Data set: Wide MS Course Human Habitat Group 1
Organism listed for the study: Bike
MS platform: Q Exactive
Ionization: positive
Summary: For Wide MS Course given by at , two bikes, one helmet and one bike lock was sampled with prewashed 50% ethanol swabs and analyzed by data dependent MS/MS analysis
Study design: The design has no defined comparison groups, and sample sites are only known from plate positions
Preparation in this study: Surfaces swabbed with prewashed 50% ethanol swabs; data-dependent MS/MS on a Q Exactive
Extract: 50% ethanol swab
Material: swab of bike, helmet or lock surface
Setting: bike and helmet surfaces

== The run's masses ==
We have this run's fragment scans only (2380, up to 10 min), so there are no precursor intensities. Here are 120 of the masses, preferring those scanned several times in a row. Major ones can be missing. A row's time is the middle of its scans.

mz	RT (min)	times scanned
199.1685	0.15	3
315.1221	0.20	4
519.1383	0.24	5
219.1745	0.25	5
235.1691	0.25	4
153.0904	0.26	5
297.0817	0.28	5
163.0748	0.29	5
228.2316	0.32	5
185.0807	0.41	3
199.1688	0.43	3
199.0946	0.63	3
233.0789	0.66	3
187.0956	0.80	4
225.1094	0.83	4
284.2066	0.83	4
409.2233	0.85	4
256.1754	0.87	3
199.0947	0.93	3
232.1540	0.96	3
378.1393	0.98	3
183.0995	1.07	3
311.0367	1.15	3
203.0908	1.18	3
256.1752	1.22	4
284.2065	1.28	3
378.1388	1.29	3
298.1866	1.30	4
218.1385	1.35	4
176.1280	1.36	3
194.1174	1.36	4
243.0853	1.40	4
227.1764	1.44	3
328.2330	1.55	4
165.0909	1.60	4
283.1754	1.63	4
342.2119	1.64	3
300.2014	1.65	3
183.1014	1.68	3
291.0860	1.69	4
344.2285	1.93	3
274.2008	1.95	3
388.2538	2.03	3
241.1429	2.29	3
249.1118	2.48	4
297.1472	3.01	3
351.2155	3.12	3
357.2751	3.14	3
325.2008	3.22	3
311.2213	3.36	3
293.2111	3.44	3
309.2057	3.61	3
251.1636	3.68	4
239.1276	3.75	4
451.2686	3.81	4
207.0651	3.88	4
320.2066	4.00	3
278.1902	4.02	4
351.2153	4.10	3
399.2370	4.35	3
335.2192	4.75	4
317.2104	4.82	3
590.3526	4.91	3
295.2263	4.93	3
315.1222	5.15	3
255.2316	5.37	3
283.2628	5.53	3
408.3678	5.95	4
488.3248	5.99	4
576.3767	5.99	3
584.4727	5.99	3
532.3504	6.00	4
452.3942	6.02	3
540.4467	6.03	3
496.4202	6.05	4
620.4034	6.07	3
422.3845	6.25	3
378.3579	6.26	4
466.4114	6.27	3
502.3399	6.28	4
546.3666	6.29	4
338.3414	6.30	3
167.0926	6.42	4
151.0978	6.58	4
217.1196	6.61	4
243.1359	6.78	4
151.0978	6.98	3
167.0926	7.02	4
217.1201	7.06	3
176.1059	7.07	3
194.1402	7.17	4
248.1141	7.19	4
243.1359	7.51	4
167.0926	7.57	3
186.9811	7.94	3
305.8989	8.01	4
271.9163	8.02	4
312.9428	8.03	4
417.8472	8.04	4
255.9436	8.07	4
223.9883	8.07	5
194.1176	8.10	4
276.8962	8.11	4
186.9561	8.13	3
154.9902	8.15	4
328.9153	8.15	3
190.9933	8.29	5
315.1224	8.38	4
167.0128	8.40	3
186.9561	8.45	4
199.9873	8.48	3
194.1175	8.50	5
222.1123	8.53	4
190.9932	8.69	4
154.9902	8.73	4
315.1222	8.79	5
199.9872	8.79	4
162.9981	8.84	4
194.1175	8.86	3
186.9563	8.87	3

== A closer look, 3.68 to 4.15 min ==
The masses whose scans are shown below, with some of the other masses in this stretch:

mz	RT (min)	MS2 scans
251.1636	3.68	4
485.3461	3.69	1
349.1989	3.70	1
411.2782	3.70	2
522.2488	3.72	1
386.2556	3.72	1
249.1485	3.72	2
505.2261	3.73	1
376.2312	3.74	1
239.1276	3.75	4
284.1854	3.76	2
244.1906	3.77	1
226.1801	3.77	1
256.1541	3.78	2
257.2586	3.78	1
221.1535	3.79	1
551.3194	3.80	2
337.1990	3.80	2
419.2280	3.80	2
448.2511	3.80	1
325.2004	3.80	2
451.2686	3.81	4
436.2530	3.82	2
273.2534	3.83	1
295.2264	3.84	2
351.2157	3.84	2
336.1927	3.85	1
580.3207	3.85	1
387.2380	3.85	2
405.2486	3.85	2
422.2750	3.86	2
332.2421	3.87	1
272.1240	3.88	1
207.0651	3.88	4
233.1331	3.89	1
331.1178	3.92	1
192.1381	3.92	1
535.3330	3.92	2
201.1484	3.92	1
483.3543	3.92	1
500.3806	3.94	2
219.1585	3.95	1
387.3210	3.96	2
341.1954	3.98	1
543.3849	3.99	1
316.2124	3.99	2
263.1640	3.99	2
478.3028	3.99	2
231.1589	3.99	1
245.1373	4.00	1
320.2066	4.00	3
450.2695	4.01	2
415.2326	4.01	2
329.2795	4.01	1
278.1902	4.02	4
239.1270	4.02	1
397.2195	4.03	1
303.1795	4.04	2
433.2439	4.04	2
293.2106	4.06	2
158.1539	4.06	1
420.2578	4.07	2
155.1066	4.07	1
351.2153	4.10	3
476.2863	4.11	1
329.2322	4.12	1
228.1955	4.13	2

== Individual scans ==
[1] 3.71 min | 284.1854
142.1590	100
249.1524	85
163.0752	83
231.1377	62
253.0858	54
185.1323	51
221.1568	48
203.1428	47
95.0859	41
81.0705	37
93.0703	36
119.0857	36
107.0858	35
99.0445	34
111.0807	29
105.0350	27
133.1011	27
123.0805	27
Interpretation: Composition C15H26NO4+; not identified further. Confidence 0.99.
Annotated peaks:
- 81.0705 C6H9+
- 93.0703 C7H9+
- 95.0859 C7H11+
- 99.0445 C5H7O2+
- 107.0858 C8H11+
- 111.0807 C7H11O+
- 119.0857 C9H11+
- 123.0805 C8H11O+
- 133.1011 C10H13+
- 185.1323 C14H17+
- 203.1428 C14H19O+
- 231.1377 C15H19O2+ (loss of 2 H2O + NH3)

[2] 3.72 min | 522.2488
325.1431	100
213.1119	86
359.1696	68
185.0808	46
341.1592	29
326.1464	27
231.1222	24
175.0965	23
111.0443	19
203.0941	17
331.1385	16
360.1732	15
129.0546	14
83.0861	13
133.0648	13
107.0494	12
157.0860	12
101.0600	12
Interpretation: Fragments with one fitting formula: 157.0860 C8H13O3+, 129.0546 C6H9O3+, 111.0443 C6H7O2+, 107.0494 C7H7O+, 101.0600 C5H9O2+, 83.0861 C6H11+.

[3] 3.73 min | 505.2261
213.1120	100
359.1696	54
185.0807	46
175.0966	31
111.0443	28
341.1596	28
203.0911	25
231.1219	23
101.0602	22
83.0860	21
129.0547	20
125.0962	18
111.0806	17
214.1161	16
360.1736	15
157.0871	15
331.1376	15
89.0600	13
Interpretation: Best ion formula, uncertain: C23H37O12+.
Annotated peaks:
- 83.0860 C6H11+
- 89.0600 C4H9O2+
- 101.0602 C5H9O2+
- 111.0443 C6H7O2+
- 111.0806 C7H11O+
- 125.0962 C8H13O+
- 129.0547 C6H9O3+
- 157.0871 C8H13O3+
- 175.0966 C8H15O4+
- 185.0807 C9H13O4+
- 203.0911 C9H15O5+
- 213.1120 C11H17O4+
- 341.1596 C17H25O7+
- 359.1696 C17H27O8+

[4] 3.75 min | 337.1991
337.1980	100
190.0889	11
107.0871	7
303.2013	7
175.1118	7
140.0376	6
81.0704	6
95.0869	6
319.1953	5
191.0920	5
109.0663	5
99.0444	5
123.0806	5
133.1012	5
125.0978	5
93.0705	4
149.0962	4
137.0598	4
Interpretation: Best ion formula, uncertain: C17H30NaO5+. Another ion of the same compound would help confirm this.

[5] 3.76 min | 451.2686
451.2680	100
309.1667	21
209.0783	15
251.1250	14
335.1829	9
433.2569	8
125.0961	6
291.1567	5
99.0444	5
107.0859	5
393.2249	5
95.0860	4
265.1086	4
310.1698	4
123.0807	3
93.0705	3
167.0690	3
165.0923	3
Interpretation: Fragments with one fitting formula: 125.0961 C8H13O+, 123.0807 C8H11O+, 107.0859 C8H11+, 99.0444 C5H7O2+, 95.0860 C7H11+, 93.0705 C7H9+.

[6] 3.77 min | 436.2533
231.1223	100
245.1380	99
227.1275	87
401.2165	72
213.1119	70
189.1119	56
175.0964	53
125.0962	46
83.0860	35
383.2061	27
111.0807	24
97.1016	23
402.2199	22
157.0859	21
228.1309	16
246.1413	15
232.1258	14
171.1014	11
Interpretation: Best ion formula, uncertain: C20H38NO9+.
Annotated peaks:
- 83.0860 C6H11+
- 97.1016 C7H13+
- 111.0807 C7H11O+
- 125.0962 C8H13O+
- 157.0859 C8H13O3+
- 171.1014 C9H15O3+
- 175.0964 C8H15O4+
- 189.1119 C9H17O4+
- 213.1119 C11H17O4+
- 227.1275 C12H19O4+
- 231.1223 C11H19O5+
- 245.1380 C12H21O5+
- 383.2061 C20H31O7+ (loss of 2 H2O + NH3)
- 401.2165 C20H33O8+ (loss of H2O + NH3)

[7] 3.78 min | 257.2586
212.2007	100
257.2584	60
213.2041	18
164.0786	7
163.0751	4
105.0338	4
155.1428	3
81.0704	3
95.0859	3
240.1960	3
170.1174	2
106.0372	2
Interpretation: Likely N-[3-(dimethylamino)propyl]decanamide, CCCCCCCCCC(=O)NCCCN(C)C (C15H32N2O, [M+H]+). Confidence 0.78.
Chance of each structure for C15H32N2O [M+H]+:
- N-[3-(dimethylamino)propyl]decanamide, CCCCCCCCCC(=O)NCCCN(C)C: 0.78
- something else: 0.22
Annotated peaks:
- 212.2007 C13H26NO+ (loss of C2H7N)
- 257.2584 precursor

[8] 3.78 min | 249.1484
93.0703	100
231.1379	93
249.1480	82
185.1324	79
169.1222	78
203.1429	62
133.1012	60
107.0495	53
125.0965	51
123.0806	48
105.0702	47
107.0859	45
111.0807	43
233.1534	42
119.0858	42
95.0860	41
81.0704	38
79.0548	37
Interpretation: Composition C15H21O3+; not identified further. Confidence 1.00.
Annotated peaks:
- 79.0548 C6H7+
- 81.0704 C6H9+
- 93.0703 C7H9+
- 95.0860 C7H11+
- 105.0702 C8H9+
- 107.0495 C7H7O+
- 107.0859 C8H11+
- 111.0807 C7H11O+
- 119.0858 C9H11+
- 123.0806 C8H11O+
- 125.0965 C8H13O+
- 133.1012 C10H13+
- 169.1222 C10H17O2+ (loss of C5H4O)
- 185.1324 C14H17+ (loss of CH2O2 + H2O)
- 203.1429 C14H19O+ (loss of CH2O2)
- 231.1379 C15H19O2+ (loss of H2O)
- 249.1480 precursor

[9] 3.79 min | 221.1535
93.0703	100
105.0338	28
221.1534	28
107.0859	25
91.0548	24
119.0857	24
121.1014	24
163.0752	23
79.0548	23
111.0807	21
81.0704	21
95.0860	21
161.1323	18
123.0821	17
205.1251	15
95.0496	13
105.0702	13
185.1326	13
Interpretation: Composition C14H21O2+; not identified further. Confidence 1.00.
Annotated peaks:
- 79.0548 C6H7+
- 81.0704 C6H9+
- 91.0548 C7H7+
- 93.0703 C7H9+
- 95.0496 C6H7O+
- 95.0860 C7H11+
- 105.0338 C7H5O+
- 105.0702 C8H9+
- 107.0859 C8H11+
- 111.0807 C7H11O+
- 119.0857 C9H11+
- 121.1014 C9H13+
- 161.1323 C12H17+ (loss of C2H4O2)
- 163.0752 C10H11O2+ (loss of C4H10)
- 185.1326 C14H17+ (loss of 2 H2O)
- 221.1534 precursor

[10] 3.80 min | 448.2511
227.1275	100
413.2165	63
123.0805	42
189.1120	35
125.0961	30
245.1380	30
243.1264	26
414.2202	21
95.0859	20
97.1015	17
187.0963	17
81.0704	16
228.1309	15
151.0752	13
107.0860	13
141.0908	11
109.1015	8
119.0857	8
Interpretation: Composition C21H38NO9+; not identified further. Confidence 0.96.
Annotated peaks:
- 81.0704 C6H9+
- 95.0859 C7H11+
- 97.1015 C7H13+
- 107.0860 C8H11+
- 109.1015 C8H13+
- 119.0857 C9H11+
- 123.0805 C8H11O+
- 125.0961 C8H13O+
- 141.0908 C8H13O2+
- 151.0752 C9H11O2+
- 187.0963 C9H15O4+
- 189.1120 C9H17O4+
- 227.1275 C12H19O4+
- 243.1264 C15H17NO2+•
- 245.1380 C12H21O5+
- 413.2165 C21H33O8+ (loss of H2O + NH3)

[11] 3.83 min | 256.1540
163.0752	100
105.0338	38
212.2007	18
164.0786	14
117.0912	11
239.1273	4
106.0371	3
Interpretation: Likely formula C13H18O4 ([M+NH4]+, ion C13H22NO4+). Confidence 0.97.
Chance of each structure for C13H18O4 [M+NH4]+:
- 1-(2-hydroxypropoxy)propan-2-yl benzoate, CC(O)COCC(C)OC(=O)c1ccccc1: 0.28
- 1-(1-hydroxypropan-2-yloxy)propan-2-yl benzoate, CC(CO)OCC(C)OC(=O)c1ccccc1: 0.09
- 2-(2-hydroxypropoxy)propyl benzoate, CC(O)COC(C)COC(=O)c1ccccc1: 0.07
- 2-(1-hydroxypropan-2-yloxy)propyl benzoate, CC(CO)OC(C)COC(=O)c1ccccc1: 0.03
- something else: 0.53
Annotated peaks:
- 105.0338 C7H5O+
- 117.0912 C6H13O2+
- 163.0752 C10H11O2+
- 239.1273 C13H19O4+ (loss of NH3)

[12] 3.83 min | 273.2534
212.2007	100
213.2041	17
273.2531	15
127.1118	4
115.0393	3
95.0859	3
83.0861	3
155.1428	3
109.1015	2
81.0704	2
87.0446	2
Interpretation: Composition C15H33N2O2+; not identified further. Confidence 0.99.
Annotated peaks:
- 212.2007 C13H26NO+ (loss of C2H7NO)
- 273.2531 precursor

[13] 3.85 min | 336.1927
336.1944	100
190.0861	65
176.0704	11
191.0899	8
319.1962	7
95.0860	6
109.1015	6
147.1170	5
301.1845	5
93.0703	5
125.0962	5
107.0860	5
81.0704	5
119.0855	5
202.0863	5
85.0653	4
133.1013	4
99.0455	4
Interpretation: Fragments with one fitting formula: 147.1170 C11H15+, 133.1013 C10H13+, 125.0962 C8H13O+, 119.0855 C9H11+, 109.1015 C8H13+, 107.0860 C8H11+, 95.0860 C7H11+, 93.0703 C7H9+, 85.0653 C5H9O+, 81.0704 C6H9+.

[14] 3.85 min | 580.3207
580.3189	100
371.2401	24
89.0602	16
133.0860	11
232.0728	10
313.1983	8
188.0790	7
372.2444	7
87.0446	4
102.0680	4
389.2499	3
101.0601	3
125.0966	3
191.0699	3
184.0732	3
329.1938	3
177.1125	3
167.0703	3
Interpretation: Fragments with one fitting formula: 133.0860 C6H13O3+, 125.0966 C8H13O+, 101.0601 C5H9O2+, 89.0602 C4H9O2+, 87.0446 C4H7O2+. Often a marker: 133.0860 (polyethylene glycol unit), 89.0602 (polyethylene glycol unit); isomers are possible.

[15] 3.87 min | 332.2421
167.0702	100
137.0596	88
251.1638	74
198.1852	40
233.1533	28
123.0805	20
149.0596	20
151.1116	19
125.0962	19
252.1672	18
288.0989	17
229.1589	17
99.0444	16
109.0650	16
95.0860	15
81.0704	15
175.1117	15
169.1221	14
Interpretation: Best ion formula, uncertain: C17H34NO5+. This spectrum alone may not be enough to confirm it. Confidence 0.68.
Annotated peaks:
- 81.0704 C6H9+
- 95.0860 C7H11+
- 99.0444 C5H7O2+
- 109.0650 C7H9O+
- 123.0805 C8H11O+
- 125.0962 C8H13O+
- 137.0596 C8H9O2+
- 149.0596 C9H9O2+
- 151.1116 C10H15O+
- 167.0702 C9H11O3+
- 169.1221 C10H17O2+
- 175.1117 C12H15O+
- 198.1852 C12H24NO+
- 229.1589 C16H21O+
- 233.1533 C15H21O2+
- 251.1638 C15H23O3+

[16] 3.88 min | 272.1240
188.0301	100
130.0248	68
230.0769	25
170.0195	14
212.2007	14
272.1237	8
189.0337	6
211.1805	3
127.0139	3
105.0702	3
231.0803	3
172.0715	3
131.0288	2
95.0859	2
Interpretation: Neutral losses: C3H6 to 230.0769. Ranked ion formulas (unconfirmed): C11H18N3O5+, score 0.50.

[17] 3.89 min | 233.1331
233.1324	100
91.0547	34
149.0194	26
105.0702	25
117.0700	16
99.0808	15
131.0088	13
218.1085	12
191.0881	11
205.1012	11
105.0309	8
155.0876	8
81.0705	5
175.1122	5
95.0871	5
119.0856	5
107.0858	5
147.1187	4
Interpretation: Best ion formula, uncertain: C18H17+. A better scan would help confirm this.

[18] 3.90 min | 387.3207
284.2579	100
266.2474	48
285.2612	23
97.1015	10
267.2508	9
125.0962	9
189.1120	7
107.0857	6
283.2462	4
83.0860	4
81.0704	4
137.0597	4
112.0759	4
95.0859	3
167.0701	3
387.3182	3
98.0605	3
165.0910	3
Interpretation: Likely formula C21H42N2O4 ([M+H]+, ion C21H43N2O4+). Confidence 0.79. Likely class: Carboxylic acids and derivatives.
Chance of each structure for C21H42N2O4 [M+H]+:
- CCCCCCCCCCCC(O)CC(=O)NCCC[N+](C)(C)CC(=O)[O-] (in silico): 0.07
- C[N+](C)(CCCNC(=O)CCCCCCCCCCCCCO)CC(=O)[O-] (in silico): 0.03
- something else: 0.90
Annotated peaks:
- 81.0704 C6H9+
- 83.0860 C6H11+
- 97.1015 C7H13+
- 107.0857 C8H11+
- 112.0759 C6H10NO+
- 125.0962 C8H13O+
- 137.0597 C8H9O2+
- 189.1120 C9H17O4+
- 266.2474 C17H32NO+
- 284.2579 C17H34NO2+
- 387.3182 precursor

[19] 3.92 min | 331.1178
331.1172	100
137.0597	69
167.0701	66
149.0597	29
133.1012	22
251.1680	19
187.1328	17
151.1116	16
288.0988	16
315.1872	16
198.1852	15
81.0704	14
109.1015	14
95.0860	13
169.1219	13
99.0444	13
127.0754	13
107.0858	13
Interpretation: Composition C18H19O6+; not identified further. Confidence 0.97.
Annotated peaks:
- 81.0704 C6H9+
- 95.0860 C7H11+
- 99.0444 C5H7O2+
- 107.0858 C8H11+
- 109.1015 C8H13+
- 127.0754 C7H11O2+
- 133.1012 C10H13+
- 137.0597 C8H9O2+
- 149.0597 C9H9O2+
- 151.1116 C10H15O+
- 167.0701 C9H11O3+
- 288.0988 C16H16O5+•
- 331.1172 precursor

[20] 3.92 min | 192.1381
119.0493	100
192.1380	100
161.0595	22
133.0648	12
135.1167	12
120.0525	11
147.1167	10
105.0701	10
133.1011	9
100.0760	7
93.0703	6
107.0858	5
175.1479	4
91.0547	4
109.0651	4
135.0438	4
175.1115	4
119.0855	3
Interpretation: Composition C12H18NO+; not identified further. Confidence 1.00.
Annotated peaks:
- 91.0547 C7H7+
- 93.0703 C7H9+ (loss of C5H9NO)
- 100.0760 C5H10NO+ (loss of C7H8)
- 105.0701 C8H9+ (loss of C4H9NO)
- 107.0858 C8H11+ (loss of C4H7NO)
- 119.0493 C8H7O+ (loss of C4H11N)
- 133.0648 C9H9O+ (loss of C3H9N)
- 133.1011 C10H13+ (loss of C2H5NO)
- 135.1167 C10H15+ (loss of C2H3NO)
- 147.1167 C11H15+ (loss of CH3NO)
- 192.1380 precursor

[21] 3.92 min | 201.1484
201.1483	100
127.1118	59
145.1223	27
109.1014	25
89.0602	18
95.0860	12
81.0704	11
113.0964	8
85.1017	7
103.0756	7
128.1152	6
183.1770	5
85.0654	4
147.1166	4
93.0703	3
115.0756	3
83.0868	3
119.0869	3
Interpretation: Composition C11H21O3+; not identified further. Confidence 1.00.
Annotated peaks:
- 81.0704 C6H9+
- 85.0654 C5H9O+
- 85.1017 C6H13+
- 93.0703 C7H9+
- 95.0860 C7H11+
- 103.0756 C5H11O2+ (loss of C6H10O)
- 109.1014 C8H13+ (loss of C3H8O3)
- 113.0964 C7H13O+ (loss of C4H8O2)
- 115.0756 C6H11O2+ (loss of C5H10O)
- 127.1118 C8H15O+ (loss of C3H6O2)
- 145.1223 C8H17O2+ (loss of C3H4O)
- 147.1166 C11H15+ (loss of 3 H2O)
- 201.1483 precursor

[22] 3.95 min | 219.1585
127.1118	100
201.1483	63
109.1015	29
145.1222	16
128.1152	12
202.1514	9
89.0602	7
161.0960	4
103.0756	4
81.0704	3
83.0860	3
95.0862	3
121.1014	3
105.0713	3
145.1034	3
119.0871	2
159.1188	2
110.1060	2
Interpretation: Likely formula C11H22O4 ([M+H]+, ion C11H23O4+). Confidence 0.99.
Annotated peaks:
- 89.0602 C4H9O2+
- 109.1015 C8H13+
- 127.1118 C8H15O+ (loss of C3H8O3)
- 145.1222 C8H17O2+ (loss of C3H6O2)
- 201.1483 C11H21O3+ (loss of H2O)

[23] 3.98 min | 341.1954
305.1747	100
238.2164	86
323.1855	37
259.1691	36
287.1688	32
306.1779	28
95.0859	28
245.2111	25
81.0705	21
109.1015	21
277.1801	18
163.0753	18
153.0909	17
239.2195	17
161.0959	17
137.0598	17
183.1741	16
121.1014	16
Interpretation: Likely formula C18H28O6 ([M+H]+, ion C18H29O6+). Confidence 0.77.
Annotated peaks:
- 81.0705 C6H9+
- 95.0859 C7H11+
- 109.1015 C8H13+
- 121.1014 C9H13+
- 137.0598 C8H9O2+
- 153.0909 C9H13O2+
- 161.0959 C11H13O+
- 163.0753 C10H11O2+
- 183.1741 C12H23O+
- 259.1691 C17H23O2+
- 277.1801 C17H25O3+ (loss of CH2O2 + H2O)
- 305.1747 C18H25O4+ (loss of 2 H2O)
- 323.1855 C18H27O5+ (loss of H2O)

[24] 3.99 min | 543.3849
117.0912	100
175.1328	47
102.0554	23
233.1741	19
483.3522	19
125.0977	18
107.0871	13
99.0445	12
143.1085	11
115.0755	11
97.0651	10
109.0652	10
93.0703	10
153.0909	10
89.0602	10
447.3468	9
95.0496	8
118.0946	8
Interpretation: Fragments with one fitting formula: 117.0912 C6H13O2+, 115.0755 C6H11O2+, 109.0652 C7H9O+, 102.0554 C4H8NO2+, 99.0445 C5H7O2+, 97.0651 C6H9O+, 95.0496 C6H7O+, 93.0703 C7H9+, 89.0602 C4H9O2+.

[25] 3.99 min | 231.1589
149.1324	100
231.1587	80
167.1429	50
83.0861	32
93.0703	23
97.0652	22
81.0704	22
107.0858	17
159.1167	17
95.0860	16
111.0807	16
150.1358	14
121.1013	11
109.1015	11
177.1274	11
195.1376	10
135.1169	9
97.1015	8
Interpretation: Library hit: Dodecanedioic acid; C12H22O4; [M+H]+; O=C(O)CCCCCCCCCCC(=O)O. In shorthand, FA 12:1;O2. Chain, branch and double-bond positions are not determined.
Annotated peaks:
- 81.0704 C6H9+
- 83.0861 C6H11+
- 93.0703 C7H9+
- 95.0860 C7H11+
- 97.0652 C6H9O+
- 97.1015 C7H13+
- 107.0858 C8H11+
- 109.1015 C8H13+
- 111.0807 C7H11O+
- 121.1013 C9H13+
- 135.1169 C10H15+
- 149.1324 C11H17+
- 159.1167 C12H15+
- 167.1429 C11H19O+ (loss of CH2O2 + H2O)
- 177.1274 C12H17O+ (loss of 3 H2O)
- 195.1376 C12H19O2+ (loss of 2 H2O)
- 231.1587 precursor

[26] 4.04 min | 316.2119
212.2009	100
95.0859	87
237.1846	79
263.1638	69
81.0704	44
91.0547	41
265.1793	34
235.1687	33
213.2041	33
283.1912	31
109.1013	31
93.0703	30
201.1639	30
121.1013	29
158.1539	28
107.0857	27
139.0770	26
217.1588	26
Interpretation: Composition C16H30NO5+; not identified further. Confidence 1.00.
Annotated peaks:
- 81.0704 C6H9+
- 91.0547 C7H7+
- 93.0703 C7H9+
- 95.0859 C7H11+
- 107.0857 C8H11+
- 109.1013 C8H13+
- 121.1013 C9H13+
- 158.1539 C9H20NO+
- 201.1639 C15H21+
- 212.2009 C13H26NO+
- 217.1588 C15H21O+
- 237.1846 C15H25O2+ (loss of CH5NO3)
- 263.1638 C16H23O3+ (loss of 2 H2O + NH3)

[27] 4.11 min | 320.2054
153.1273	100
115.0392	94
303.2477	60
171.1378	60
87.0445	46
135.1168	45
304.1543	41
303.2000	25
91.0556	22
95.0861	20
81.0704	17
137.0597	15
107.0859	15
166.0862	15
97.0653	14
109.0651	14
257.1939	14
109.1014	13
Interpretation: Fragments with one fitting formula: 153.1273 C10H17O+, 135.1168 C10H15+, 115.0392 C5H7O3+, 109.1014 C8H13+, 109.0651 C7H9O+, 107.0859 C8H11+, 97.0653 C6H9O+, 95.0861 C7H11+, 87.0445 C4H7O2+, 81.0704 C6H9+.

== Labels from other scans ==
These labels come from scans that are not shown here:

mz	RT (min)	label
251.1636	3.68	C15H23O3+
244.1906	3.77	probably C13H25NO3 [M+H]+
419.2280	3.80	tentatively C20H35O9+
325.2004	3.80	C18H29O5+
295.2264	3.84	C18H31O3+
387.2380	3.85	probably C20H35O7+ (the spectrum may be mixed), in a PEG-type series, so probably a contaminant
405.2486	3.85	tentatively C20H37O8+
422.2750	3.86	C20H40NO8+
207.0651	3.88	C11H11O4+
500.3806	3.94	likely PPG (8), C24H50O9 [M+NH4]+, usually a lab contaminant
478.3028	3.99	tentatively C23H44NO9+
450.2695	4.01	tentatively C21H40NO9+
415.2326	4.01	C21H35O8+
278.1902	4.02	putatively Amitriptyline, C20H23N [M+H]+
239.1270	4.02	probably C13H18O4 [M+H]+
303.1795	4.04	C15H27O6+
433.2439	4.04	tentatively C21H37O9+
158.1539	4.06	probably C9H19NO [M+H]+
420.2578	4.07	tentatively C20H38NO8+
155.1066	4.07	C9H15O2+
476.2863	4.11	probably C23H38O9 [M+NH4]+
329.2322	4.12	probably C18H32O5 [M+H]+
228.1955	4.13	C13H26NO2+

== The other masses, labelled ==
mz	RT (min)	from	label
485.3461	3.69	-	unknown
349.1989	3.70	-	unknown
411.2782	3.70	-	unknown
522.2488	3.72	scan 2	unknown
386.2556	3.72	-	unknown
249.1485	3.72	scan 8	C15H21O3+
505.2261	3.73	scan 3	tentatively C23H37O12+
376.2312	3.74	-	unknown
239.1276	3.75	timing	probably [M+H]+ of the molecule that gives 256.1541 (C13H18O4)
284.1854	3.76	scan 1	C15H26NO4+
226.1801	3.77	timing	probably [M+H-H2O]+ of the molecule that gives 244.1906 (C13H25NO3)
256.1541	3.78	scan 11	probably C13H18O4 [M+NH4]+
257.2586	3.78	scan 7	likely N-[3-(dimethylamino)propyl]decanamide, C15H32N2O [M+H]+, usually a lab contaminant
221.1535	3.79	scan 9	C14H21O2+
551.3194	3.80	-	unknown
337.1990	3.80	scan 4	tentatively C17H30NaO5+
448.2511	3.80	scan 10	C21H38NO9+
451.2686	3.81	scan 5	unknown
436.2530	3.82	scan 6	tentatively C20H38NO9+
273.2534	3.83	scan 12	C15H33N2O2+
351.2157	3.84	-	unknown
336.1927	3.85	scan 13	unknown
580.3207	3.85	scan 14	unknown
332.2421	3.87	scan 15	tentatively C17H34NO5+
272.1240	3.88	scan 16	unknown
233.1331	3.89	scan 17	tentatively C18H17+
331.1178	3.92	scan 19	C18H19O6+
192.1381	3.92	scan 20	C12H18NO+
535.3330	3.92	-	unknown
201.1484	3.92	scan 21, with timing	probably [M+H-H2O]+ of the molecule that gives 219.1585 (C11H22O4)
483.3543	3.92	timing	probably [M+H]+ of the molecule that gives 500.3806 (likely PPG (8)), usually a lab contaminant
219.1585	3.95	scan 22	probably C11H22O4 [M+H]+
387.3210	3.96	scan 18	probably C21H42N2O4 [M+H]+
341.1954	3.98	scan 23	probably C18H28O6 [M+H]+
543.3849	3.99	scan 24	unknown
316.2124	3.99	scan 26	C16H30NO5+
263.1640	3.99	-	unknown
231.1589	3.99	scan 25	putatively Dodecanedioic acid or an isomer, C12H22O4 [M+H]+
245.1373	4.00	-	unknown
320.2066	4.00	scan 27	unknown
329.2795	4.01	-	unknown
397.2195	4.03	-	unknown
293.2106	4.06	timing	probably [M+H-2H2O]+ of the molecule that gives 329.2322 (C18H32O5)
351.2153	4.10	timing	probably [M+Na]+ of the molecule that gives 329.2322 (C18H32O5)

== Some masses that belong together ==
- At 3.77 min, 2 masses probably come from one molecule, C13H25NO3: 244.1906 [M+H]+ and 226.1801 [M+H-H2O]+.
- At 3.78 min, 2 masses probably come from one molecule, C13H18O4: 256.1541 [M+NH4]+ and 239.1276 [M+H]+.
- At 3.94 min, 2 masses probably come from one molecule, likely PPG (8) (C24H50O9), usually a lab contaminant: 500.3806 [M+NH4]+ and 483.3543 [M+H]+.
- At 3.95 min, 2 masses probably come from one molecule, C11H22O4: 219.1585 [M+H]+ and 201.1484 [M+H-H2O]+.
- At 4.12 min, 3 masses probably come from one molecule, C18H32O5: 329.2322 [M+H]+, 351.2153 [M+Na]+ and 293.2106 [M+H-2H2O]+.